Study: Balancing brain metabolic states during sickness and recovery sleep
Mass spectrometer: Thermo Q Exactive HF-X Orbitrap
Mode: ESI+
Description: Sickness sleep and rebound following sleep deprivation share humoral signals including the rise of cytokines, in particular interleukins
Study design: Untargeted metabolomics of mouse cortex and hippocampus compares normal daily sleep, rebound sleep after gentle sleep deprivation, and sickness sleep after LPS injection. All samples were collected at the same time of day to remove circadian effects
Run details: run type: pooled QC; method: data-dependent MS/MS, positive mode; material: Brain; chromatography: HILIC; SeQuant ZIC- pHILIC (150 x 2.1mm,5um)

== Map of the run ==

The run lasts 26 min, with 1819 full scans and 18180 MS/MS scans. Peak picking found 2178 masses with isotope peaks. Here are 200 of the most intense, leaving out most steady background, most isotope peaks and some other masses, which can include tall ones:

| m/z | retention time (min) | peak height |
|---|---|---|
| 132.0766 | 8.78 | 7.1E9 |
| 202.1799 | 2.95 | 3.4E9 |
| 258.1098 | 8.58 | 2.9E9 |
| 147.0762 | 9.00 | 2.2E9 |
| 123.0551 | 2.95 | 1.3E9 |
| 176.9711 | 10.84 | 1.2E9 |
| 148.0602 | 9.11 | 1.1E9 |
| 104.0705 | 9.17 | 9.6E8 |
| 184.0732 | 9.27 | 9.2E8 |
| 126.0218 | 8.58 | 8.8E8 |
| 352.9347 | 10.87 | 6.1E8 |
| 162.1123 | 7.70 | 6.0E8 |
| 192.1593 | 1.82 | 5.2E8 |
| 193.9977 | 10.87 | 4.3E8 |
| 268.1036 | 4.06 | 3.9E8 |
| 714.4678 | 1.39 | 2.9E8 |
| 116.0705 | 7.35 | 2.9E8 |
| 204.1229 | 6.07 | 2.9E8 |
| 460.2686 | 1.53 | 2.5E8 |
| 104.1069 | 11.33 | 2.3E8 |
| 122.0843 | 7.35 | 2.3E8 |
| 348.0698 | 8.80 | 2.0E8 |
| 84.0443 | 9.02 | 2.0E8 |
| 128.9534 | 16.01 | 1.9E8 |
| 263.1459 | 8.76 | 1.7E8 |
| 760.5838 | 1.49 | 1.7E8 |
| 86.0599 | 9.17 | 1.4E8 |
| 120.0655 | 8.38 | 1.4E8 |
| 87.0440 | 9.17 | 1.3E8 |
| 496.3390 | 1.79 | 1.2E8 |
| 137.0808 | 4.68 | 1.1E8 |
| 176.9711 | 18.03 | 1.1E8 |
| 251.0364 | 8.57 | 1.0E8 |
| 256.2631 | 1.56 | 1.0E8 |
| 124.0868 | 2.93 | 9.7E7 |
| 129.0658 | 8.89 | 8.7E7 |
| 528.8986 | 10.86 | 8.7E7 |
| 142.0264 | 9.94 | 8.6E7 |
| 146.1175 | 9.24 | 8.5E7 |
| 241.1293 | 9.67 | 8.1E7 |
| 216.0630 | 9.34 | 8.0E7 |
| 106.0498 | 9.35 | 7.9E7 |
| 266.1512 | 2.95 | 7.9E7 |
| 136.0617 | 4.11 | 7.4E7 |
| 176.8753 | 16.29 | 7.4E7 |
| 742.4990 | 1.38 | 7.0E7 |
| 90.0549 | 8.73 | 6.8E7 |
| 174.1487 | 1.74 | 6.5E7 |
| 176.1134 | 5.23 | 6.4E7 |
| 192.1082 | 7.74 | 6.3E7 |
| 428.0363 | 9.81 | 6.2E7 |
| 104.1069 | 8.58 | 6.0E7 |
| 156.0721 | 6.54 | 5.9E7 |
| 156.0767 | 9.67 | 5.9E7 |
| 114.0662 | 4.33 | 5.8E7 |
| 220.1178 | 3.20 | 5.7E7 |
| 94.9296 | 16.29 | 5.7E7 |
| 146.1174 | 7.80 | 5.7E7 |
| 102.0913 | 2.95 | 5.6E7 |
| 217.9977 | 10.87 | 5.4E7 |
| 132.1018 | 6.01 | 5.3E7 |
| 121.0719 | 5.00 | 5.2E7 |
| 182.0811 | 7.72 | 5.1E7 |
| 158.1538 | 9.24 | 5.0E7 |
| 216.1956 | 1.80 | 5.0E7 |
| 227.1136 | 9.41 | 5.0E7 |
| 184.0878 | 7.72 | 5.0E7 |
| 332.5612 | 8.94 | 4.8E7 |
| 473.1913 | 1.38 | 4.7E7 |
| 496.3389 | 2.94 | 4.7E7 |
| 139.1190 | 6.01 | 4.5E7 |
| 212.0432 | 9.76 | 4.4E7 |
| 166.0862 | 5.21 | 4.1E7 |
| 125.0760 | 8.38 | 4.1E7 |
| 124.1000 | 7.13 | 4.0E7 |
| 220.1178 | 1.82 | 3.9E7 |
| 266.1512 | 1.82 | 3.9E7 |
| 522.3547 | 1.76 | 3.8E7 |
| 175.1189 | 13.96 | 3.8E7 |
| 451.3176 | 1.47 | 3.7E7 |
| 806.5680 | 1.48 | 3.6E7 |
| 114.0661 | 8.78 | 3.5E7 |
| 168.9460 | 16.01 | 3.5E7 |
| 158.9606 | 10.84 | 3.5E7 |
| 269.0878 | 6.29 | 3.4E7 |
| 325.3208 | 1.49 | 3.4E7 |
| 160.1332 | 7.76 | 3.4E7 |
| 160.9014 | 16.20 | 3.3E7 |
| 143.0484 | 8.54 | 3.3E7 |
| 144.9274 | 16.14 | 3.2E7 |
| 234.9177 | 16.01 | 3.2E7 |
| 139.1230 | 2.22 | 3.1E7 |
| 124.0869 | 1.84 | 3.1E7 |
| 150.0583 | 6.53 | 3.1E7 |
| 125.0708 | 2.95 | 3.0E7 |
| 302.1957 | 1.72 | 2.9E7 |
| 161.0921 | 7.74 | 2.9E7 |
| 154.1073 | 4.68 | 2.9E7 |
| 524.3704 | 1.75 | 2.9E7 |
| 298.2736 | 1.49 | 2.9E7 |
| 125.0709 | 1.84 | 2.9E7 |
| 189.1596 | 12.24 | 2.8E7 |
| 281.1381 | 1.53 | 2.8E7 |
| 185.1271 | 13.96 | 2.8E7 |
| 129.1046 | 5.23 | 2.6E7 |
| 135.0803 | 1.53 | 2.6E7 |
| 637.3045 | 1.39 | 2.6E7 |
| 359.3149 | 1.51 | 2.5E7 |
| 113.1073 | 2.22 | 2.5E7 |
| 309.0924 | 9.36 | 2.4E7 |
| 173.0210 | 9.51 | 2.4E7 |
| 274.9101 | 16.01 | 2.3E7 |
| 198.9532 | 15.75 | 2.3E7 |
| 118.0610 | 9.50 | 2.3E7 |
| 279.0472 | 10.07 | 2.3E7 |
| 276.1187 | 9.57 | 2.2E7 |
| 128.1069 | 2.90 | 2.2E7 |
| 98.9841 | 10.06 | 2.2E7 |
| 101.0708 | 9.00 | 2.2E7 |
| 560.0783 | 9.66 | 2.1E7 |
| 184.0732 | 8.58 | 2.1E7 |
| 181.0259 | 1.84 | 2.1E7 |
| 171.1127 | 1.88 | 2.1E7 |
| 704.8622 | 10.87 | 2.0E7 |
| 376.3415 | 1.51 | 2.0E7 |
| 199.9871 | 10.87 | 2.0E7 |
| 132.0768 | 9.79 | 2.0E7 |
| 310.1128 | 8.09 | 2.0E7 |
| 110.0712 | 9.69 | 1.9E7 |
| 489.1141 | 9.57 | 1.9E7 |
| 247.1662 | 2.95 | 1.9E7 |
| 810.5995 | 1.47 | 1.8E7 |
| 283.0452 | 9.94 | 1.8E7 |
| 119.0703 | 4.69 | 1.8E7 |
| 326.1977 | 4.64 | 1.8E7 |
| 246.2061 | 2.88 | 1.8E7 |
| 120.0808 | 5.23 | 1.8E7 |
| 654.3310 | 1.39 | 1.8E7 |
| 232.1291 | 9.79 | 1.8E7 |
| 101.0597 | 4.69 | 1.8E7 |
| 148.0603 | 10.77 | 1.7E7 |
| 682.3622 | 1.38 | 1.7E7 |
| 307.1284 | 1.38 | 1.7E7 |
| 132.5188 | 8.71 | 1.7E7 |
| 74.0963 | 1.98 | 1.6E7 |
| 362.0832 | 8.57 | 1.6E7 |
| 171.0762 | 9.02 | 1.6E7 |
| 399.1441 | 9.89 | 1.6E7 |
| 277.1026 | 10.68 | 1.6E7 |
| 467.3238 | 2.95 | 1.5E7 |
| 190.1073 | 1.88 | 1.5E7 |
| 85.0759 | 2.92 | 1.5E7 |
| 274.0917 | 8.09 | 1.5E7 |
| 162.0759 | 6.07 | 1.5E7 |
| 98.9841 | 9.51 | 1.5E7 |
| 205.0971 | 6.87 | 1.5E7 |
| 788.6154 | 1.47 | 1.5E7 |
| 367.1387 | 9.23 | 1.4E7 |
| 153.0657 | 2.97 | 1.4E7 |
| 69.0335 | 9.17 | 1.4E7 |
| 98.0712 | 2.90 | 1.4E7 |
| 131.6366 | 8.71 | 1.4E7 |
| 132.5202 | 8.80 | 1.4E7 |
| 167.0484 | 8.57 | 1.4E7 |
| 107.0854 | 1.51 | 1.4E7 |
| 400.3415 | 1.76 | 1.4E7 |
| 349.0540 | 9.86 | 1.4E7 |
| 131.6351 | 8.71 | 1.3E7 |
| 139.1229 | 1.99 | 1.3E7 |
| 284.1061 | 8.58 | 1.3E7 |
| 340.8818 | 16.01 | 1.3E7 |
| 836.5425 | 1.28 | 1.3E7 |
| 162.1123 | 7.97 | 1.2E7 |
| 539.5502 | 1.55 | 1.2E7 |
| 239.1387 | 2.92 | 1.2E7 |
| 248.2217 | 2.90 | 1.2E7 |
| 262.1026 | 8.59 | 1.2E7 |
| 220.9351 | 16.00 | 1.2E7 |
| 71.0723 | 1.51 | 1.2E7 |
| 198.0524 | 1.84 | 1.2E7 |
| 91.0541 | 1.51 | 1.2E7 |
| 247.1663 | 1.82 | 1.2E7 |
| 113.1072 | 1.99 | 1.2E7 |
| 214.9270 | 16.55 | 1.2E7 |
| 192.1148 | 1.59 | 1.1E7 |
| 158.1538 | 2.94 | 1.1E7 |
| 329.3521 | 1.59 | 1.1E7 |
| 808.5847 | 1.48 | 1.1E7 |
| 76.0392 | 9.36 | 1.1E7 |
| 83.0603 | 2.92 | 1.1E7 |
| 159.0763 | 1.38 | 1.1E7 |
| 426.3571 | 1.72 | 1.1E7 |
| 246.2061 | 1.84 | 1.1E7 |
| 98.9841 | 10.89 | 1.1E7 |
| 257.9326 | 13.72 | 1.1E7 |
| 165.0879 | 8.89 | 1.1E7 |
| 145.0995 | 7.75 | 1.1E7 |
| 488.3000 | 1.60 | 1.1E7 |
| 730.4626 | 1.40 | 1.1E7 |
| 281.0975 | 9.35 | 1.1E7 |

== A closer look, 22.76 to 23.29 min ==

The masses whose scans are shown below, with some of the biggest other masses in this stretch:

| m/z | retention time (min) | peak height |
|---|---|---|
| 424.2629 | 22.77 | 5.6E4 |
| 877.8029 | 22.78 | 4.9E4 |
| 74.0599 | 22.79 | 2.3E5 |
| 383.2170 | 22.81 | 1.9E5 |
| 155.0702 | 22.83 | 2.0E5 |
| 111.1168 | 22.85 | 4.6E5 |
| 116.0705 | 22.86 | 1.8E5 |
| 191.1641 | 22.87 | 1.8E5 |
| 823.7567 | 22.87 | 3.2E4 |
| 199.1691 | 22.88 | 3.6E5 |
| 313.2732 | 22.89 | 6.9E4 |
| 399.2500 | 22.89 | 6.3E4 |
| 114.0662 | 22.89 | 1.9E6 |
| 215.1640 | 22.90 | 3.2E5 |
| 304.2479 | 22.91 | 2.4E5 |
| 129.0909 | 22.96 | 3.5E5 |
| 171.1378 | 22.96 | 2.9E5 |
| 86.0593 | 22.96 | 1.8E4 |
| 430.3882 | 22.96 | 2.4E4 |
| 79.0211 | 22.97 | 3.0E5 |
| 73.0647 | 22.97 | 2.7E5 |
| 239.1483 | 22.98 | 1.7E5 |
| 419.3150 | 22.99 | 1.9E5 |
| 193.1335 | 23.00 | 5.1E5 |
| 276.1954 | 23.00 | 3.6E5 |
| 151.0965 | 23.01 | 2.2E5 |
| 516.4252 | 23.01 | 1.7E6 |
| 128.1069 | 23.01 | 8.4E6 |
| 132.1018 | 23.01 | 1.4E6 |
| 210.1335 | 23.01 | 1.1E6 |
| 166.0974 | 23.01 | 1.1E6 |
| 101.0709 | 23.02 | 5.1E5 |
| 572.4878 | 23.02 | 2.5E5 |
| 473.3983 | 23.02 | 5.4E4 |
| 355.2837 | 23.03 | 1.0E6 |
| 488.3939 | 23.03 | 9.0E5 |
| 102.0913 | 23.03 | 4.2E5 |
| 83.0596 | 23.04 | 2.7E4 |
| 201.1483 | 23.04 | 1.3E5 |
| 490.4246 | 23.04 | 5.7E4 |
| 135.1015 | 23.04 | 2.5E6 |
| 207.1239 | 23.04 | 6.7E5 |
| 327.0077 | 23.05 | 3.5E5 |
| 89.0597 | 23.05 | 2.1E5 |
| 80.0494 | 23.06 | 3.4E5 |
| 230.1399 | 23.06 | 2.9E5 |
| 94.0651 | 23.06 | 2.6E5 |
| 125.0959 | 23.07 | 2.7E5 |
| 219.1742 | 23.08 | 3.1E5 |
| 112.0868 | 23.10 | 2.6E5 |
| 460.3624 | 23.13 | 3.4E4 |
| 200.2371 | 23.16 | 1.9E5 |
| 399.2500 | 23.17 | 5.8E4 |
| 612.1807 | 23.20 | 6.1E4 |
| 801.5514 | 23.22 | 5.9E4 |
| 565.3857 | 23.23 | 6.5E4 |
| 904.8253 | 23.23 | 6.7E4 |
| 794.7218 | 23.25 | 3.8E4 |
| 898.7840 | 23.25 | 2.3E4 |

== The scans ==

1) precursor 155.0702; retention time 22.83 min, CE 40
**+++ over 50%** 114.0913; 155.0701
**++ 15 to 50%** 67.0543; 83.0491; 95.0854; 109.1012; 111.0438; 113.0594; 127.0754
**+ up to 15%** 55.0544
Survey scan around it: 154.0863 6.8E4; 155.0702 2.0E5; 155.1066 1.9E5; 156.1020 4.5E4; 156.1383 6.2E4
Composition C8H11O3+; not identified further. The spectrum may be mixed.
Annotated peaks: 55.0544 C4H7+; 67.0543 C5H7+ (loss of C3H4O3); 83.0491 C5H7O+ (loss of C3H4O2); 111.0438 C6H7O2+ (loss of C2H4O); 113.0594 C6H9O2+ (loss of C2H2O); 127.0754 C7H11O2+ (loss of CO); 155.0701 C8H11O3+ precursor

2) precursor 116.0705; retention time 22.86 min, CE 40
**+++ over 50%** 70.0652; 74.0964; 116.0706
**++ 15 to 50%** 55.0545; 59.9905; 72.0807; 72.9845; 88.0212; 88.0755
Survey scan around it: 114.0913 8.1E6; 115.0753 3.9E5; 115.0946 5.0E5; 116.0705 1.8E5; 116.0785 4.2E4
Likely formula C5H9NO2 ([M+H]+, ion C5H10NO2+).
Structure candidates for C5H9NO2 [M+H]+, most likely first: 0.35 Proline, O=C(O)C1CCCN1; 0.65 none of these
Annotated peaks: 55.0545 C4H7+ (loss of CH3NO2); 70.0652 C4H8N+ (loss of CH2O2); 72.0807 C4H10N+ (loss of CO2); 88.0755 C4H10NO+ (loss of CO); 116.0706 C5H10NO2+ precursor

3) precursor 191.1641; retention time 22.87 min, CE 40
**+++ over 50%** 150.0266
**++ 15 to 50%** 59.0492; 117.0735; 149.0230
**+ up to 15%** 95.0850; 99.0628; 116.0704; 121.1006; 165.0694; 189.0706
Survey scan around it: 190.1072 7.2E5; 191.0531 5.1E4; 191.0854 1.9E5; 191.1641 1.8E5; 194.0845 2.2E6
Ion formula probably C10H23O3+. This spectrum alone may not be enough to confirm it. The spectrum may be mixed.

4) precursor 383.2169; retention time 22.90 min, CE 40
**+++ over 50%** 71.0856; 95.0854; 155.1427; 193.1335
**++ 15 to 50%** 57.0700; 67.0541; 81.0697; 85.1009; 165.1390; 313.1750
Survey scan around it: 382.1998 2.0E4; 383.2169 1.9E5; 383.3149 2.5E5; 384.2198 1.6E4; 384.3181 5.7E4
Ranked ion formulas (unconfirmed): C19H31N2O6+ 0.90. The first would be C19H30N2O6 as [M+H]+. If C19H31N2O6+: peaks explained: 313.1750 C15H25N2O5+, 193.1335 C11H17N2O+, 165.1390 C10H17N2+, 155.1427 C10H19O+, 95.0854 C7H11+, 85.1009 C6H13+, 81.0697 C6H9+, 71.0856 C5H11+, 67.0541 C5H7+, 57.0700 C4H9+. The spectrum may be mixed.

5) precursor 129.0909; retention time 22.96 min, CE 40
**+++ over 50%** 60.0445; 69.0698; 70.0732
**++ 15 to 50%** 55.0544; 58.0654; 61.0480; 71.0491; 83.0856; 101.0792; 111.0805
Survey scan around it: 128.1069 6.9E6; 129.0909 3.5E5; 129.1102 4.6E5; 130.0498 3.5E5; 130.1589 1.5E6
Losses from the precursor: CH2O2 to 83.0856, C2H4O2 to 69.0698. Fragments with one fitting formula: 111.0805 C7H11O+, 83.0856 C6H11+, 71.0491 C4H7O+, 69.0698 C5H9+, 60.0445 C2H6NO+, 58.0654 C3H8N+, 55.0544 C4H7+. The spectrum may be mixed.

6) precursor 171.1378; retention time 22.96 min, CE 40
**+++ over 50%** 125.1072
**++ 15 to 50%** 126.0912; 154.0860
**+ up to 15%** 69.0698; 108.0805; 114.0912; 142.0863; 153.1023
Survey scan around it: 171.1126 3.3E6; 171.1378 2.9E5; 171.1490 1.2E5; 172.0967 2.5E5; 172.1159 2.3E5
Ion formula probably C10H19O2+. The spectrum may be mixed.

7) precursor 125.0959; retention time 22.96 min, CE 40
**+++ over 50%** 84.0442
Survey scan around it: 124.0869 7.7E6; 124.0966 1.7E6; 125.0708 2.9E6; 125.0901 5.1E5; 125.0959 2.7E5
Ion formula probably C8H13O+. A better scan would help confirm this. The spectrum may be mixed.

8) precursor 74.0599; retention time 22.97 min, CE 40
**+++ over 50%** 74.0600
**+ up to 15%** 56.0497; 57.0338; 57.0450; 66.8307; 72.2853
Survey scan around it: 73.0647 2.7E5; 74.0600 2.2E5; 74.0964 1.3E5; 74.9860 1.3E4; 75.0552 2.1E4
Likely formula C3H7NO ([M+H]+, ion C3H8NO+).
Structure candidates for C3H7NO [M+H]+, most likely first: 0.31 Aminoacetone, CC(=O)CN; 0.69 none of these
Annotated peaks: 56.0497 C3H6N+ (loss of H2O); 57.0338 C3H5O+ (loss of NH3); 74.0600 C3H8NO+ precursor

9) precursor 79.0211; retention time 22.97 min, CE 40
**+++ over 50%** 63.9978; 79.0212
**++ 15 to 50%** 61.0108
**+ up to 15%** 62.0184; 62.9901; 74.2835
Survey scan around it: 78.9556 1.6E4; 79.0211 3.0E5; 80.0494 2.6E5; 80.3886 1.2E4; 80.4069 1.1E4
[M+H]+ of C2H6OS; best candidate, uncertain: Dimethyl sulfoxide, C[S+](C)[O-].
Structure candidates for C2H6OS [M+H]+, most likely first: 0.65 Dimethyl sulfoxide, C[S+](C)[O-]; 0.35 none of these
Annotated peaks: 61.0108 C2H5S+ (loss of H2O); 62.9901 CH3OS+ (loss of CH4); 79.0212 C2H7OS+ precursor

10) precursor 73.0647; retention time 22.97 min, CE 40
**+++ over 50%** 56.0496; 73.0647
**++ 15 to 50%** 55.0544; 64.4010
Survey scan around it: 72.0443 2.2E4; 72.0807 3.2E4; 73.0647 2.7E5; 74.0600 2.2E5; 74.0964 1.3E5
Likely formula C4H8O ([M+H]+, ion C4H9O+).

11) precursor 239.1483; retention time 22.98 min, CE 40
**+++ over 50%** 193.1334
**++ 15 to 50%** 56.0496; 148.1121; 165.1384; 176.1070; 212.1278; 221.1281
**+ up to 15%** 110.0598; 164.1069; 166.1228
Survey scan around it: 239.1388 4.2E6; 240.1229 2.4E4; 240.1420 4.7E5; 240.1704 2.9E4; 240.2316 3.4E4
Fragments with one fitting formula: 165.1384 C10H17N2+, 164.1069 C10H14NO+, 110.0598 C6H8NO+, 56.0496 C3H6N+. The spectrum may be mixed.

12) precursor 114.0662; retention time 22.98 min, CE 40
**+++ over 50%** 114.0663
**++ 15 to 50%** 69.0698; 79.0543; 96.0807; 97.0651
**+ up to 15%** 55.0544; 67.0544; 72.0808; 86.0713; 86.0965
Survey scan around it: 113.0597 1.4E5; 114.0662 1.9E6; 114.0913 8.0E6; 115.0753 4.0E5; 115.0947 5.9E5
Ion formula probably C4H8N3O+. This spectrum alone may not be enough to confirm it. The spectrum may be mixed.

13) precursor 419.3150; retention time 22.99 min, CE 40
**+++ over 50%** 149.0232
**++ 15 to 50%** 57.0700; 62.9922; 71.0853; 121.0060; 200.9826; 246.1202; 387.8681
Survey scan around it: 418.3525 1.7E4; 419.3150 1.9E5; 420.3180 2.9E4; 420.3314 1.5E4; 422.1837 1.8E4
Tentatively Diisononyl phthalate, CC(C)CCCCCCOC(=O)c1ccccc1C(=O)OCCCCCCC(C)C or a related isomer (C26H42O4, [M+H]+). Likely class: Benzene and substituted derivatives.
Annotated peaks: 57.0700 C4H9+; 71.0853 C5H11+; 149.0232 C8H5O3+

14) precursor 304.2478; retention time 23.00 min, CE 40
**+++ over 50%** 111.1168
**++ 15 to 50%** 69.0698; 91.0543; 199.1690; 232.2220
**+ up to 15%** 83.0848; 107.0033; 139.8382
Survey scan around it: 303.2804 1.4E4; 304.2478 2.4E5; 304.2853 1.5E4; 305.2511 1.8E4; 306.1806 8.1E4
Likely 2,2,4-Trimethyl-1,3-pentadienol diisobutyrate, CC(C)C(=O)OCC(C)(C)C(OC(=O)C(C)C)C(C)C (C16H30O4, [M+NH4]+).
Structure candidates for C16H30O4 [M+NH4]+, most likely first: 0.72 2,2,4-Trimethyl-1,3-pentadienol diisobutyrate, CC(C)C(=O)OCC(C)(C)C(OC(=O)C(C)C)C(C)C; 0.08 (3-butanoyloxy-2,2,4-trimethylpentyl) butanoate, CCCC(=O)OCC(C)(C)C(OC(=O)CCC)C(C)C; 0.03 2,4,4-trimethylpentane-1,3-diyl bis(2-methylpropanoate), CC(C)C(=O)OCC(C)C(OC(=O)C(C)C)C(C)(C)C; 0.17 none of these
Annotated peaks: 69.0698 C5H9+; 83.0848 C6H11+; 91.0543 C7H7+; 111.1168 C8H15+; 199.1690 C12H23O2+

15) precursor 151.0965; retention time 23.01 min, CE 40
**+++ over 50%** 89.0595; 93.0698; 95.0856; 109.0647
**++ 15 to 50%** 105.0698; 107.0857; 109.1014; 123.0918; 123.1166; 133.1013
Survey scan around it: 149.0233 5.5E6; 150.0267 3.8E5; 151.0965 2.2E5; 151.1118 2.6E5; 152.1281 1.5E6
Fragments with one fitting formula: 123.0918 C7H11N2+, 89.0595 C4H9O2+. The spectrum may be mixed.

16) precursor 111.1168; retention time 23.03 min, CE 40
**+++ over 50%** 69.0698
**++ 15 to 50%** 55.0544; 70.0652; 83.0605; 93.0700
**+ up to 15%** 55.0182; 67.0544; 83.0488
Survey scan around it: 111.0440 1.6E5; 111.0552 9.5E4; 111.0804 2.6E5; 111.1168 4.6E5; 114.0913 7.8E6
Losses from the precursor: C3H6 to 69.0698, C4H8 to 55.0544. Fragments with one fitting formula: 69.0698 C5H9+, 67.0544 C5H7+, 55.0544 C4H7+. The spectrum may be mixed.

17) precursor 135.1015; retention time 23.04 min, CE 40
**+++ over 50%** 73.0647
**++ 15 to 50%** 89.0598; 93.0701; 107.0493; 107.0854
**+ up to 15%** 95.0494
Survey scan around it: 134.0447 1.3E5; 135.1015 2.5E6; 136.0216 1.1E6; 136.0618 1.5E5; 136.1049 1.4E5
Likely formula C6H14O3 ([M+H]+, ion C6H15O3+). Likely class: Organooxygen compounds. A better scan would help confirm this.
Structure candidates for C6H14O3 [M+H]+, most likely first: 0.44 2-(2-Ethoxyethoxy)ethanol, CCOCCOCCO; 0.03 2-(3-methoxypropoxy)ethanol, COCCCOCCO; 0.53 none of these
Annotated peaks: 73.0647 C4H9O+ (loss of C2H6O2); 89.0598 C4H9O2+ (loss of C2H6O)

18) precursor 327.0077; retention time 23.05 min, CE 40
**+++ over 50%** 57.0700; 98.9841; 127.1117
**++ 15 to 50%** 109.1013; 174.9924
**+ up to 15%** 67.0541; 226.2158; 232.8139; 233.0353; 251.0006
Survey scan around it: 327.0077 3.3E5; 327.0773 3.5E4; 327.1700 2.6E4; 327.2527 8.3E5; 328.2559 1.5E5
Ion formula probably C9H19Cl3O4P+. The spectrum may be mixed.
Annotated peaks: 57.0700 C4H9+; 67.0541 C5H7+; 109.1013 C8H13+; 127.1117 C8H15O+

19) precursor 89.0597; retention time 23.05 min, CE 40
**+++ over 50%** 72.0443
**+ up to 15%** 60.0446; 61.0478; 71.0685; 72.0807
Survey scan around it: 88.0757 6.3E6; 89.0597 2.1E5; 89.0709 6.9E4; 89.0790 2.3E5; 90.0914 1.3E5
Ion formula probably C4H9O2+. The spectrum may be mixed.

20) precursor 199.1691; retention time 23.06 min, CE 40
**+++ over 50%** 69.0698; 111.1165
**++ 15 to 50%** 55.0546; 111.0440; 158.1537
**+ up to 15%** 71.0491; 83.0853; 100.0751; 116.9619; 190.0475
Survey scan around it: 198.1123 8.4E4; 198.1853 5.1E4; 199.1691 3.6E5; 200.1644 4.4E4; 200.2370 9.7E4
Composition C12H23O2+; not identified further. A better scan would help confirm this.
Annotated peaks: 55.0546 C4H7+; 69.0698 C5H9+; 71.0491 C4H7O+; 83.0853 C6H11+; 111.1165 C8H15+ (loss of C4H8O2)

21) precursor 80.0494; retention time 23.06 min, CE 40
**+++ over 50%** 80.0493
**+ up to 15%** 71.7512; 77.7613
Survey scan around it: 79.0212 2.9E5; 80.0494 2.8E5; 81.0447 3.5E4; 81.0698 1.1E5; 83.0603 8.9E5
Composition C5H6N+; not identified further. A better scan would help confirm this.

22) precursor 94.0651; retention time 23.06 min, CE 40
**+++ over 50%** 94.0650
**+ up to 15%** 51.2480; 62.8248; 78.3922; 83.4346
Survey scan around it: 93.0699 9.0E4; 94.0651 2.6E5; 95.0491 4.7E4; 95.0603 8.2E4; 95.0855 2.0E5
Ion formula probably C6H8N+. Another ion of the same compound would help confirm this.

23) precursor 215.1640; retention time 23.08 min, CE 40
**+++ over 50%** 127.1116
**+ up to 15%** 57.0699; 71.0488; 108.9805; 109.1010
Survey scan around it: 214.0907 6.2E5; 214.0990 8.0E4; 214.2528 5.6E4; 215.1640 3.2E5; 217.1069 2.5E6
Composition C12H23O3+; not identified further.
Annotated peaks: 57.0699 C4H9+; 71.0488 C4H7O+; 109.1010 C8H13+; 127.1116 C8H15O+ (loss of C4H8O2)

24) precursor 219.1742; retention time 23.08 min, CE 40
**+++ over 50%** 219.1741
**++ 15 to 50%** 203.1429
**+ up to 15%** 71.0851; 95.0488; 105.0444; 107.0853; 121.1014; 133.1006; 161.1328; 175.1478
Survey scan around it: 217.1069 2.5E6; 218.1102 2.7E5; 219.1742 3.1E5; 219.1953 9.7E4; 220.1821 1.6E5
Composition C15H23O+; not identified further.
Annotated peaks: 71.0851 C5H11+; 95.0488 C6H7O+; 107.0853 C8H11+; 121.1014 C9H13+ (loss of C6H10O); 133.1006 C10H13+ (loss of C5H10O); 161.1328 C12H17+ (loss of C3H6O); 175.1478 C13H19+ (loss of C2H4O); 203.1429 C14H19O+ (loss of CH4); 219.1741 C15H23O+ precursor

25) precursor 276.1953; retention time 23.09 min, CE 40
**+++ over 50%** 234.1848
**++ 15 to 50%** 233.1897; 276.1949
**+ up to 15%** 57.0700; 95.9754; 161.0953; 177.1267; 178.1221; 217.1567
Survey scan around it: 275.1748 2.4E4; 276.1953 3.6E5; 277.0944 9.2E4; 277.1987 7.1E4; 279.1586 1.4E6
Composition C17H26NO2+; not identified further.
Structure candidates for C17H25NO2 [M+H]+, most likely first: 0.10 CC(C)(C)c1cc(C2CC(=O)N2)cc(C(C)(C)C)c1O (in silico); 0.03 3-(3,5-ditert-butyl-2-hydroxyphenyl)prop-2-enamide, CC(C)(C)c1cc(C=CC(N)=O)c(O)c(C(C)(C)C)c1; 0.87 none of these
Annotated peaks: 57.0700 C4H9+; 161.0953 C11H13O+; 177.1267 C12H17O+ (loss of C5H9NO); 178.1221 C11H16NO+ (loss of C6H10O); 233.1897 C16H25O+ (loss of HNCO); 234.1848 C15H24NO+ (loss of C2H2O); 276.1949 C17H26NO2+ precursor

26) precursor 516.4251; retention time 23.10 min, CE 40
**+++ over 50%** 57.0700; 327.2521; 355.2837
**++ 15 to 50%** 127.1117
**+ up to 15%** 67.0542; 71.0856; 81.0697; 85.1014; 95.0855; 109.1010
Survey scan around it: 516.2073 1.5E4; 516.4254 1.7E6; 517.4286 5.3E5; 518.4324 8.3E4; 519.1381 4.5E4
Likely formula C29H54O6 ([M+NH4]+, ion C29H58NO6+). Likely class: Glycerolipids.
Annotated peaks: 57.0700 C4H9+; 67.0542 C5H7+; 71.0856 C5H11+; 81.0697 C6H9+; 85.1014 C6H13+; 95.0855 C7H11+; 109.1010 C8H13+; 127.1117 C8H15O+; 327.2521 C19H35O4+; 355.2837 C21H39O4+

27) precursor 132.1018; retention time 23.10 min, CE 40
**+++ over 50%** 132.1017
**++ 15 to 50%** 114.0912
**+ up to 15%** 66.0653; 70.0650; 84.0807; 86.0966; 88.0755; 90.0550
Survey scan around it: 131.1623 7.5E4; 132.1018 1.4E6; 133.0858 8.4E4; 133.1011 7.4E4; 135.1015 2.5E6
Tentative: 4-(2-Hydroxyethyl)morpholine (C6H13NO2, [M+H]+), OCCN1CCOCC1, or a close isomer.
Annotated peaks: 70.0650 C4H8N+ (loss of C2H6O2); 84.0807 C5H10N+ (loss of CH4O2); 86.0966 C5H12N+ (loss of CH2O2); 88.0755 C4H10NO+ (loss of C2H4O); 114.0912 C6H12NO+ (loss of H2O); 132.1017 C6H14NO2+ precursor

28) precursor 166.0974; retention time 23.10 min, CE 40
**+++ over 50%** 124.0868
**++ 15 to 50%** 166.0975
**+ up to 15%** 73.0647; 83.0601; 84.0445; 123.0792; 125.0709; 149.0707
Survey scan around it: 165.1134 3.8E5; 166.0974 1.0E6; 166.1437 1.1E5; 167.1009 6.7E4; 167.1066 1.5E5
Composition C8H12N3O+; not identified further.
Annotated peaks: 73.0647 C4H9O+ (loss of C4H3N3); 124.0868 C6H10N3+ (loss of C2H2O); 125.0709 C6H9N2O+ (loss of C2H3N); 149.0707 C8H9N2O+ (loss of NH3); 166.0975 C8H12N3O+ precursor

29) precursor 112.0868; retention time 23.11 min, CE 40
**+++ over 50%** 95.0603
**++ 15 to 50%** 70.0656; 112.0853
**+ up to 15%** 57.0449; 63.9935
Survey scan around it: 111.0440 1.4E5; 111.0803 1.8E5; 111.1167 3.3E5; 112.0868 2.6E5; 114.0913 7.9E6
Likely formula C5H9N3 ([M+H]+, ion C5H10N3+).
Structure candidates for C5H9N3 [M+H]+, most likely first: 0.30 Betazole, NCCc1ccn[nH]1; 0.70 none of these
Annotated peaks: 57.0449 C2H5N2+ (loss of C3H5N); 70.0656 C4H8N+ (loss of CH2N2); 95.0603 C5H7N2+ (loss of NH3)

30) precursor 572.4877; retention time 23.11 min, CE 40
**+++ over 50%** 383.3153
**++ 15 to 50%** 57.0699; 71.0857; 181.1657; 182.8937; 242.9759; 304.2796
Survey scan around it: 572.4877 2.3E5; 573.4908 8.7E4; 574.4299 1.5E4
Lipid: TG 30:0 (C33H62O6, [M+NH4]+).
Annotated peaks: 57.0699 C4H9+; 71.0857 C5H11+; 383.3153 C23H43O4+

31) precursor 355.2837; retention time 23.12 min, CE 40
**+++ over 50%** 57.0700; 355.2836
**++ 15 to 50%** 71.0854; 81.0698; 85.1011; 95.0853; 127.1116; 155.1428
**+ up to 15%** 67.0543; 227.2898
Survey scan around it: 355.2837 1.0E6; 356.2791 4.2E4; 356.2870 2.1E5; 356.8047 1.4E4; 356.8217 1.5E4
Composition C21H39O4+; not identified further. May be an in-source fragment.
Annotated peaks: 57.0700 C4H9+; 67.0543 C5H7+; 71.0854 C5H11+; 81.0698 C6H9+; 85.1011 C6H13+; 95.0853 C7H11+; 127.1116 C8H15O+; 155.1428 C10H19O+; 355.2836 C21H39O4+ precursor

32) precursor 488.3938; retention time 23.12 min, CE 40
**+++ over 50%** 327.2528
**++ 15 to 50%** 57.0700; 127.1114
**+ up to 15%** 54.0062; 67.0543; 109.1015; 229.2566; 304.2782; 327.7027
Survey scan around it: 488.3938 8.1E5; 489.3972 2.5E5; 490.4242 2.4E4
Composition C27H54NO6+; not identified further. Likely class: Glycerolipids.
Annotated peaks: 57.0700 C4H9+; 67.0543 C5H7+; 109.1015 C8H13+; 127.1114 C8H15O+; 327.2528 C19H35O4+

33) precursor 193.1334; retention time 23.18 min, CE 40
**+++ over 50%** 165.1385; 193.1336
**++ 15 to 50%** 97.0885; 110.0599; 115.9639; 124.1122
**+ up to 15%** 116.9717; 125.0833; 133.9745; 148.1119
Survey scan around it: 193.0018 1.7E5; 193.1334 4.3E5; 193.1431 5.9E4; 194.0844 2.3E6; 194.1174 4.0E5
Composition C11H17N2O+; not identified further.
Annotated peaks: 110.0599 C6H8NO+ (loss of C5H9N); 124.1122 C8H14N+ (loss of C3H3NO); 148.1119 C10H14N+ (loss of CH3NO); 165.1385 C10H17N2+ (loss of CO); 193.1336 C11H17N2O+ precursor

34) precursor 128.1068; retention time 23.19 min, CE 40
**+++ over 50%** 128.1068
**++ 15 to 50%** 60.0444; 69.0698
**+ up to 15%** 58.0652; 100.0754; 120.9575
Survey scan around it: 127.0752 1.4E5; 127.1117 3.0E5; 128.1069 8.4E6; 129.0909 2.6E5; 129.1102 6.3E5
Composition C7H14NO+; not identified further.
Annotated peaks: 58.0652 C3H8N+ (loss of C4H6O); 60.0444 C2H6NO+ (loss of C5H8); 69.0698 C5H9+ (loss of C2H5NO); 100.0754 C5H10NO+ (loss of C2H4); 128.1068 C7H14NO+ precursor

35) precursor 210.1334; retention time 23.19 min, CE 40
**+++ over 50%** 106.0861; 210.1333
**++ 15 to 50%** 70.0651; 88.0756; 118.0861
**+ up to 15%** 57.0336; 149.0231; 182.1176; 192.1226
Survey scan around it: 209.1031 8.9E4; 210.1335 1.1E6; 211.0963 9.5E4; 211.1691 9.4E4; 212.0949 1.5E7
Composition C8H20NO5+; not identified further. Likely class: Organonitrogen compounds.
Annotated peaks: 70.0651 C4H8N+; 88.0756 C4H10NO+; 106.0861 C4H12NO2+; 118.0861 C5H12NO2+ (loss of C3H8O3); 192.1226 C8H18NO4+ (loss of H2O); 210.1333 C8H20NO5+ precursor

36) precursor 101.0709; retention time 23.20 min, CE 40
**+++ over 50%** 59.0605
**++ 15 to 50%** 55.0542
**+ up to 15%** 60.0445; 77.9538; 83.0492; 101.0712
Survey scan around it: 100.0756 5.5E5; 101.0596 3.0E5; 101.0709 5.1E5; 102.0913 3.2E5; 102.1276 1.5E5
Likely formula C4H8N2O ([M+H]+, ion C4H9N2O+).
Annotated peaks: 59.0605 C2H7N2+ (loss of C2H2O); 60.0445 C2H6NO+ (loss of C2H3N); 101.0712 C4H9N2O+ precursor

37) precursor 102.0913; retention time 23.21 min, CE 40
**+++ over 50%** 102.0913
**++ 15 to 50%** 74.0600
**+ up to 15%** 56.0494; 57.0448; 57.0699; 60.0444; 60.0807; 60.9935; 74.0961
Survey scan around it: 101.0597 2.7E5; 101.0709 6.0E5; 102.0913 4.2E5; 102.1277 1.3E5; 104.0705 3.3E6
Composition C5H12NO+; not identified further. Likely class: Carboxylic acids and derivatives.
Annotated peaks: 56.0494 C3H6N+ (loss of C2H6O); 57.0699 C4H9+ (loss of CH3NO); 60.0444 C2H6NO+ (loss of C3H6); 60.0807 C3H10N+ (loss of C2H2O); 74.0600 C3H8NO+ (loss of C2H4); 74.0961 C4H12N+ (loss of CO); 102.0913 C5H12NO+ precursor

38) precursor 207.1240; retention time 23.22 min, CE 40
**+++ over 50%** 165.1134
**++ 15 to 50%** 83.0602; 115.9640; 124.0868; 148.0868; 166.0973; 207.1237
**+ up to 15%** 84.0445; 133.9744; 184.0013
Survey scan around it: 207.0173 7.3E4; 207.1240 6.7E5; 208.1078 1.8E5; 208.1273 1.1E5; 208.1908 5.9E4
Composition C10H15N4O+; not identified further.
Annotated peaks: 83.0602 C4H7N2+; 84.0445 C4H6NO+; 124.0868 C6H10N3+ (loss of C4H5NO); 148.0868 C8H10N3+ (loss of C2H5NO); 165.1134 C8H13N4+ (loss of C2H2O); 166.0973 C8H12N3O+ (loss of C2H3N); 207.1237 C10H15N4O+ precursor

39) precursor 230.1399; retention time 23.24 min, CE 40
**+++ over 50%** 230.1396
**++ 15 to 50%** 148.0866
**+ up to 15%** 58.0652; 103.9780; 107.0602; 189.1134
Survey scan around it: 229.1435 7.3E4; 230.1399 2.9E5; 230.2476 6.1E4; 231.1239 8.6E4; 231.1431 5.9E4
Composition C12H16N5+; not identified further.
Annotated peaks: 58.0652 C3H8N+; 107.0602 C6H7N2+; 148.0866 C8H10N3+ (loss of C4H6N2); 189.1134 C10H13N4+ (loss of C2H3N); 230.1396 C12H16N5+ precursor

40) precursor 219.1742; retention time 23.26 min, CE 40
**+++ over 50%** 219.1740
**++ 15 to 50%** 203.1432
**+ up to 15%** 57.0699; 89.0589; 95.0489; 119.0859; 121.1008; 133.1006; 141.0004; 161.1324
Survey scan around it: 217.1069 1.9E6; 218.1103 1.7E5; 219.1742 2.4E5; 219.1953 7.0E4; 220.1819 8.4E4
Composition C15H23O+; not identified further.
Annotated peaks: 57.0699 C4H9+; 95.0489 C6H7O+; 119.0859 C9H11+; 121.1008 C9H13+ (loss of C6H10O); 133.1006 C10H13+ (loss of C5H10O); 161.1324 C12H17+ (loss of C3H6O); 203.1432 C14H19O+ (loss of CH4); 219.1740 C15H23O+ precursor

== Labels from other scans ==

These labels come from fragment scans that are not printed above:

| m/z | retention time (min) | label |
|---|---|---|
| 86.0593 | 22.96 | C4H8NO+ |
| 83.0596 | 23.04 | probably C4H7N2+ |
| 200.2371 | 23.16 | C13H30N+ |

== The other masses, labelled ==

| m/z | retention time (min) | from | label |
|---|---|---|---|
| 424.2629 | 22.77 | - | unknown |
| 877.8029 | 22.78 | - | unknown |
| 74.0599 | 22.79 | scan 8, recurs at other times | probably C3H7NO [M+H]+ (perhaps background, or a peak's tail) |
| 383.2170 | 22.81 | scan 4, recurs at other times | unknown (perhaps background, or a peak's tail) |
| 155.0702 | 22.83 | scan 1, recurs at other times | C8H11O3+ (the spectrum may be mixed) (perhaps background, or a peak's tail) |
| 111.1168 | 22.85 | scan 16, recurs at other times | unknown (perhaps background, or a peak's tail) |
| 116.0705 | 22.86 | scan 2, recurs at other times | probably C5H9NO2 [M+H]+ (perhaps background, or a peak's tail) |
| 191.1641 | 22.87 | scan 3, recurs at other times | tentatively C10H23O3+ (the spectrum may be mixed) (perhaps background, or a peak's tail) |
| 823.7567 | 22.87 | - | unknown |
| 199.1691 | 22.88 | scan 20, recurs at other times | probably C12H23O2+ (perhaps background, or a peak's tail) |
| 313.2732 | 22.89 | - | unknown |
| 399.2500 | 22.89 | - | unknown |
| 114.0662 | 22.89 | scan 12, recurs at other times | tentatively C4H8N3O+ (the spectrum may be mixed) (perhaps background, or a peak's tail) |
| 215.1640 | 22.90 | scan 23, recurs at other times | C12H23O3+ (perhaps background, or a peak's tail) |
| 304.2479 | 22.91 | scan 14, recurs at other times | likely 2,2,4-Trimethyl-1,3-pentadienol diisobutyrate, C16H30O4 [M+NH4]+, usually a lab contaminant (perhaps background, or a peak's tail) |
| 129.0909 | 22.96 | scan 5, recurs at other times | unknown (perhaps background, or a peak's tail) |
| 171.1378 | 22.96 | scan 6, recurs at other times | tentatively C10H19O2+ (the spectrum may be mixed) (perhaps background, or a peak's tail) |
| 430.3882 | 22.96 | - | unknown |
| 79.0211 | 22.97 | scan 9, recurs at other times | tentatively Dimethyl sulfoxide, C2H6OS [M+H]+, usually a lab contaminant (perhaps background, or a peak's tail) |
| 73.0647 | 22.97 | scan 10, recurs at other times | probably C4H8O [M+H]+ (perhaps background, or a peak's tail) |
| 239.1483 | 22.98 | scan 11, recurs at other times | unknown (perhaps background, or a peak's tail) |
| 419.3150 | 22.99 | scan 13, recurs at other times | tentatively Diisononyl phthalate or an isomer, C26H42O4 [M+H]+, usually a lab contaminant (perhaps background, or a peak's tail) |
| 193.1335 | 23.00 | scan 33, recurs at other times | C11H17N2O+ (perhaps background, or a peak's tail) |
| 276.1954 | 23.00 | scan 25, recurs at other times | C17H26NO2+ (perhaps background, or a peak's tail) |
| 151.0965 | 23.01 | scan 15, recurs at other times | unknown (perhaps background, or a peak's tail) |
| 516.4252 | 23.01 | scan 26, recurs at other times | probably C29H54O6 [M+NH4]+ (perhaps background, or a peak's tail) |
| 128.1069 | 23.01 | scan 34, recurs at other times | C7H14NO+ (perhaps background, or a peak's tail) |
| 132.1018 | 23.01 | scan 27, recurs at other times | tentatively 4-(2-Hydroxyethyl)morpholine or an isomer, C6H13NO2 [M+H]+, usually a lab contaminant (perhaps background, or a peak's tail) |
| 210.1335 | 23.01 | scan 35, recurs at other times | C8H20NO5+ (perhaps background, or a peak's tail) |
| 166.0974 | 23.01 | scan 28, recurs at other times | C8H12N3O+ (perhaps background, or a peak's tail) |
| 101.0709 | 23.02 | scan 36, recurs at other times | probably C4H8N2O [M+H]+ (perhaps background, or a peak's tail) |
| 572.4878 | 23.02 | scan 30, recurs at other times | TG 30:0, C33H62O6 [M+NH4]+ (perhaps background, or a peak's tail) |
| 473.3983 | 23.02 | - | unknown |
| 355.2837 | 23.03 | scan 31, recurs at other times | C21H39O4+ (perhaps background, or a peak's tail) |
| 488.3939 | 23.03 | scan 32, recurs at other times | C27H54NO6+ (perhaps background, or a peak's tail) |
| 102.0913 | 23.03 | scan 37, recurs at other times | C5H12NO+ (perhaps background, or a peak's tail) |
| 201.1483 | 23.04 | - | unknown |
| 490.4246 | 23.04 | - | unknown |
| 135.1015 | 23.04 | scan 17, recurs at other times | probably C6H14O3 [M+H]+ (perhaps background, or a peak's tail) |
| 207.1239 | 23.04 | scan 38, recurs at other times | C10H15N4O+ (perhaps background, or a peak's tail) |
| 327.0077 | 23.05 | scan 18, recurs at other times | tentatively C9H19Cl3O4P+ (the spectrum may be mixed) (perhaps background, or a peak's tail) |
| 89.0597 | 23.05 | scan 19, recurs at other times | tentatively C4H9O2+ (the spectrum may be mixed) (perhaps background, or a peak's tail) |
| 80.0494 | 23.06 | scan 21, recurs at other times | probably C5H6N+ (perhaps background, or a peak's tail) |
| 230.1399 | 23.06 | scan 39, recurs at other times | C12H16N5+ (perhaps background, or a peak's tail) |
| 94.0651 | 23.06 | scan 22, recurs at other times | tentatively C6H8N+ (perhaps background, or a peak's tail) |
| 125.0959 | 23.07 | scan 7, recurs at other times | tentatively C8H13O+ (the spectrum may be mixed) (perhaps background, or a peak's tail) |
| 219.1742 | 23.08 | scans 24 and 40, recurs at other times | C15H23O+ (perhaps background, or a peak's tail) |
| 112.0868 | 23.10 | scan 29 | probably C5H9N3 [M+H]+ |
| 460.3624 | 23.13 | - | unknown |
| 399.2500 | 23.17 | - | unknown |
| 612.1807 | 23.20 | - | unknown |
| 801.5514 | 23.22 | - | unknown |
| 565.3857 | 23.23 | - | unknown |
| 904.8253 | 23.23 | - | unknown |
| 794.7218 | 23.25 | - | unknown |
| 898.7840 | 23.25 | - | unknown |